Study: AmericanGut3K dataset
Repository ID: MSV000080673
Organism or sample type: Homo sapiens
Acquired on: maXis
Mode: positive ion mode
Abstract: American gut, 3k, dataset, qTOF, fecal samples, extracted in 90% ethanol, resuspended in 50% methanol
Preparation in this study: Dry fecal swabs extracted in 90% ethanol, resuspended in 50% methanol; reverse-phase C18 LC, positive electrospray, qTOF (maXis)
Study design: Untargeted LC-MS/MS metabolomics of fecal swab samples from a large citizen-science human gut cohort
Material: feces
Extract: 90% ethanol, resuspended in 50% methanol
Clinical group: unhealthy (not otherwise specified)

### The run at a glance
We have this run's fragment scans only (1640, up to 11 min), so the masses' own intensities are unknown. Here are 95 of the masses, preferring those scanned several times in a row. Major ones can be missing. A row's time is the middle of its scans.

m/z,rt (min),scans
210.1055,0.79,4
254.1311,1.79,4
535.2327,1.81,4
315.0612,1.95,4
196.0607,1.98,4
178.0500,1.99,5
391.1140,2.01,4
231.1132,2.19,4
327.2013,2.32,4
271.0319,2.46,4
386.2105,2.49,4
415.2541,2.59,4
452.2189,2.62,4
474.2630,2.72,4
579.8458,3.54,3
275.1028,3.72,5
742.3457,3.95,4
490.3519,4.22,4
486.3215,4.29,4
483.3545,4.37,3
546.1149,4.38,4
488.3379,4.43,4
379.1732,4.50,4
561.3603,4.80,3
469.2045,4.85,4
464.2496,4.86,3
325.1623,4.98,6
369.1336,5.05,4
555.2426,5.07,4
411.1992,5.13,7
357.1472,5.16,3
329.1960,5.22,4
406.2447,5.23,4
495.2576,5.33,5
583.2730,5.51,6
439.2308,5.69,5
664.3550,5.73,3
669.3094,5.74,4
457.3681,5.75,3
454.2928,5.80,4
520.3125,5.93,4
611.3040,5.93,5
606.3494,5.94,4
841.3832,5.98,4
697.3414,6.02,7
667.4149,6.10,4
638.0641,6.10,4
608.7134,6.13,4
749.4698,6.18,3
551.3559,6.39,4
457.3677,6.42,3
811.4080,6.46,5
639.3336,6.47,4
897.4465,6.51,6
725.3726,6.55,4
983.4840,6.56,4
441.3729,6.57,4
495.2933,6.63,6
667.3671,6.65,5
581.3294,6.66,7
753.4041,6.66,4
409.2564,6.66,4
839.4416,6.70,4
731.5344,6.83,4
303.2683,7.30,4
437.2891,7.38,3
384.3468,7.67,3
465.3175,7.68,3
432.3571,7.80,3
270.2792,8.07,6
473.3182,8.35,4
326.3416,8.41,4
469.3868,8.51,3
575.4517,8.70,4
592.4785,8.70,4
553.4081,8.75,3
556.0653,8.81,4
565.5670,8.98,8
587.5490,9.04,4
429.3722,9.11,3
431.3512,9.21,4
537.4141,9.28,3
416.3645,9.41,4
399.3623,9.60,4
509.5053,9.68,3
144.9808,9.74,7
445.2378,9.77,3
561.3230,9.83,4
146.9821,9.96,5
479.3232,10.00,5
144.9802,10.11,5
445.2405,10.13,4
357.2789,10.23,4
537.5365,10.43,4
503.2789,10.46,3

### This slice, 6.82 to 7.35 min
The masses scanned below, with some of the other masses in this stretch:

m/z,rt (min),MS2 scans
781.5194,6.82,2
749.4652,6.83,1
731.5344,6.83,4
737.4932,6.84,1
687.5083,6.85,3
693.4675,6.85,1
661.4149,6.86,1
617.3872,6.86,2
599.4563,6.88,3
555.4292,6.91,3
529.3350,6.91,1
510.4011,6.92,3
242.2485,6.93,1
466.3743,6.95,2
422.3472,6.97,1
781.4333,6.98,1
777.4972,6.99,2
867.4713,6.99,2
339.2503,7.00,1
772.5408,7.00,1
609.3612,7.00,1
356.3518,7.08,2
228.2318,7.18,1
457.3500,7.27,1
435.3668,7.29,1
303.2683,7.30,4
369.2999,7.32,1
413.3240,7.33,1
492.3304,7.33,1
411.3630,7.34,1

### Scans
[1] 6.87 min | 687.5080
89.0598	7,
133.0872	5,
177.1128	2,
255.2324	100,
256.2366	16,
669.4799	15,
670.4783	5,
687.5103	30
Ion formula probably C35H73O12+. The selected precursor is its M+2 isotope peak. (p = 0.70)

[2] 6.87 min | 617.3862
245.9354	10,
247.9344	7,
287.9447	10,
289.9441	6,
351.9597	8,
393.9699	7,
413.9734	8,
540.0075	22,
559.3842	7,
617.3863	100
Ion formula probably C30H58NaO11+. This scan alone may not settle the call.

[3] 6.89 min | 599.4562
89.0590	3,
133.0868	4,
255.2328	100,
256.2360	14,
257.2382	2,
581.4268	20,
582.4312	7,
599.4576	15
Ion formula probably C31H65O10+. The selected precursor is its M+2 isotope peak. (p = 0.67)

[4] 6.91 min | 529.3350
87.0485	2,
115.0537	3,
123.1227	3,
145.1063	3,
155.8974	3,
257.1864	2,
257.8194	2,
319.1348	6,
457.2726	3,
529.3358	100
Composition C26H50NaO9+; not identified further. This scan alone may not settle the call.

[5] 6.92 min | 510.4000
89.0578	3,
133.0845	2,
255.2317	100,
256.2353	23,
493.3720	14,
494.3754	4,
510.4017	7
Losses from the precursor: NH3 to 493.3720. Assigned ions: 493.3720 C26H53O8+, 255.2317 C16H31O2+. [M+NH4]+ of C26H52O8; a weak lead is CCCCCCCCCCCCCC(=O)OCCOCCOCCOCCOCCOCCO or something close to it. (p = 0.60) Class: Fatty Acyls.

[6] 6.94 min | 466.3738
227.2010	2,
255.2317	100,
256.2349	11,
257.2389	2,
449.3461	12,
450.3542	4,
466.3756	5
Losses from the precursor: NH3 to 449.3461. Assigned ions: 449.3461 C24H49O7+, 255.2317 C16H31O2+. [M+NH4]+ of C24H48O7; a weak lead is CCCCCCCCCCCCCC(=O)OCCOCCOCCOCCOCCO or something close to it. (p = 0.67) Class: Fatty Acyls.

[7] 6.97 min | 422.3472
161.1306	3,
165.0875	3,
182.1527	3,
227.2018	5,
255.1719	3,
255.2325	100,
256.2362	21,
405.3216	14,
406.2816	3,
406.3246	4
Losses from the precursor: NH3 to 405.3216. Composition C22H48NO6+; not identified further. Much of the strong signal is not assigned to this ion.

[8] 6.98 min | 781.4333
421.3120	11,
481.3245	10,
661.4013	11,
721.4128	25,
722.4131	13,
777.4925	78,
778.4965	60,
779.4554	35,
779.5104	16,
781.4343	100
Losses from the precursor: C2H4O2 to 721.4128. Ion formula probably C39H66NaO14+. This scan alone may not settle the call. Much of the strong signal is not assigned to this ion.

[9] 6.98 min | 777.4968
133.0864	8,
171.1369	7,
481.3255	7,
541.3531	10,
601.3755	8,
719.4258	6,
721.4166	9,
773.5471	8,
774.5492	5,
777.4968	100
Ion formula probably C38H74NaO14+. This scan alone may not settle the call.

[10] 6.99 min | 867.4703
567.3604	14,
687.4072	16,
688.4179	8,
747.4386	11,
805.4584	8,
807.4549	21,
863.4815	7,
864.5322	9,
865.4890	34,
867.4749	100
Losses from the precursor: C6H12O6 to 687.4072.

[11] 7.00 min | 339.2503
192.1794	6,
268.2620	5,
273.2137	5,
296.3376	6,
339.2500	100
Ion formula probably C18H36NaO4+. This scan alone may not settle the call.

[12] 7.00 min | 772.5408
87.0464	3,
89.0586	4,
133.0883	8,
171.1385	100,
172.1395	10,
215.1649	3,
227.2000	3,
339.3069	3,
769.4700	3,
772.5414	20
Tentatively CCCCCCCC(=O)OCCOCCOCCOCCOCCOCCOCCOCCOCCOCCOCCOC(=O)CCCCCCC (C38H74O14, [M+NH4]+). (p = 0.68).
Structure candidates for C38H74O14 [M+NH4]+, most likely first: 68% CCCCCCCC(=O)OCCOCCOCCOCCOCCOCCOCCOCCOCCOCCOCCOC(=O)CCCCCCC; 6% CCCCCCCC(=O)OCCOCCOCCOCCOCCOCCOCCOCCOCCOCCOCCOC(=O)C(CC)CCCC; 4% CCCCC(CC)C(=O)OCCOCCOCCOCCOCCOCCOCCOCCOCCOCCOCCOC(=O)C(CC)CCCC; 22% not listed

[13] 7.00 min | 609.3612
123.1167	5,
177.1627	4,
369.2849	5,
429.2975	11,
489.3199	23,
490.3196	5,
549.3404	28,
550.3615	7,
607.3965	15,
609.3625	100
Losses from the precursor: C2H4O2 to 549.3404, C6H12O6 to 429.2975. Fragments with one fitting formula: 123.1167 C9H15+.

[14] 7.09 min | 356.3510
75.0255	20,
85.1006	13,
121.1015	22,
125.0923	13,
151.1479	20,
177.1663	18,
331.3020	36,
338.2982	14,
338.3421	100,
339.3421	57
Composition C22H46NO2+; not identified further. Much of the strong signal is not assigned to this ion.

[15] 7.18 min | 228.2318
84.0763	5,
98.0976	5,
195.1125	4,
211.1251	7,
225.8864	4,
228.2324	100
Ion formula probably C14H30NO+.

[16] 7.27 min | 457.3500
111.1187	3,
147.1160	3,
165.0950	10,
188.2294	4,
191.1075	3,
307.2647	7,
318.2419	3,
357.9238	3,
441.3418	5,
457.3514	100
Ion formula probably C26H49O6+. This scan alone may not settle the call.

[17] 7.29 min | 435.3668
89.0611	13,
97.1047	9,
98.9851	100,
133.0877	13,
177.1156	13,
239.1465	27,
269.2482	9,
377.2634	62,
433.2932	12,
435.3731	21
Composition C24H51O6+; not identified further. This scan alone may not settle the call. Much of the strong signal is not assigned to this ion.

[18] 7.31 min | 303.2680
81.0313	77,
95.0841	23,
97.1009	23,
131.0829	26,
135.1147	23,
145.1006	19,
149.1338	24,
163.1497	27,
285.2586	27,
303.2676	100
Composition C21H35O+; not identified further. This scan alone may not settle the call.

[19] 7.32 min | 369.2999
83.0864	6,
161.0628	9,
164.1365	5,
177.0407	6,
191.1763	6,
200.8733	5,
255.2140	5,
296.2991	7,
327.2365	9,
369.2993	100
Ion formula probably C22H41O4+. This scan alone may not settle the call.

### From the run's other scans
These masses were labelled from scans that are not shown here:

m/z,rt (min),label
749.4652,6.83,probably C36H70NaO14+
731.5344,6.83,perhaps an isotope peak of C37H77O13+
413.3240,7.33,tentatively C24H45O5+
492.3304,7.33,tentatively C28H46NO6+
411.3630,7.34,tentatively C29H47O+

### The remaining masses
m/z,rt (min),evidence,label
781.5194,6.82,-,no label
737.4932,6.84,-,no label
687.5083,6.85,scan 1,perhaps an isotope peak of C35H73O12+
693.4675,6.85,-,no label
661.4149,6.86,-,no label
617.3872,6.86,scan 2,tentatively C30H58NaO11+
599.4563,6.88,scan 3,perhaps an isotope peak of C31H65O10+
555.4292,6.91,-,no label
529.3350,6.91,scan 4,probably C26H50NaO9+
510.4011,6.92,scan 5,"tentatively CCCCCCCCCCCCCC(=O)OCCOCCOCCOCCOCCOCCO or an isomer, C26H52O8 [M+NH4]+, usually a lab contaminant"
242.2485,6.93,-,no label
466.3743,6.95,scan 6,"tentatively CCCCCCCCCCCCCC(=O)OCCOCCOCCOCCOCCO or an isomer, C24H48O7 [M+NH4]+, usually a lab contaminant"
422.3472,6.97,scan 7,probably C22H48NO6+ (the spectrum may be mixed)
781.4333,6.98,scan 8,tentatively C39H66NaO14+ (the spectrum may be mixed)
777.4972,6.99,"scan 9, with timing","probably [M+Na]+ of the molecule that gives 772.5408 (C38H74O14), usually a lab contaminant"
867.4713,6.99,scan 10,no label
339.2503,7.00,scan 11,tentatively C18H36NaO4+
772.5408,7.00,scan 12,"tentatively CCCCCCCC(=O)OCCOCCOCCOCCOCCOCCOCCOCCOCCOCCOCCOC(=O)CCCCCCC, C38H74O14 [M+NH4]+, usually a lab contaminant"
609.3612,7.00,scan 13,no label
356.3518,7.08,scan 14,probably C22H46NO2+ (the spectrum may be mixed)
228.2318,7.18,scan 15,tentatively C14H30NO+
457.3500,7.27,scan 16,tentatively C26H49O6+
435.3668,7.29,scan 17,probably C24H51O6+ (the spectrum may be mixed)
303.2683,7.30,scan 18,probably C21H35O+
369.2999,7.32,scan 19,tentatively C22H41O4+

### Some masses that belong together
- At 7.00 min, 2 masses probably come from one molecule, tentatively CCCCCCCC(=O)OCCOCCOCCOCCOCCOCCOCCOCCOCCOCCOCCOC(=O)CCCCCCC (C38H74O14), usually a lab contaminant: 772.5408 [M+NH4]+ and 777.4972 [M+Na]+.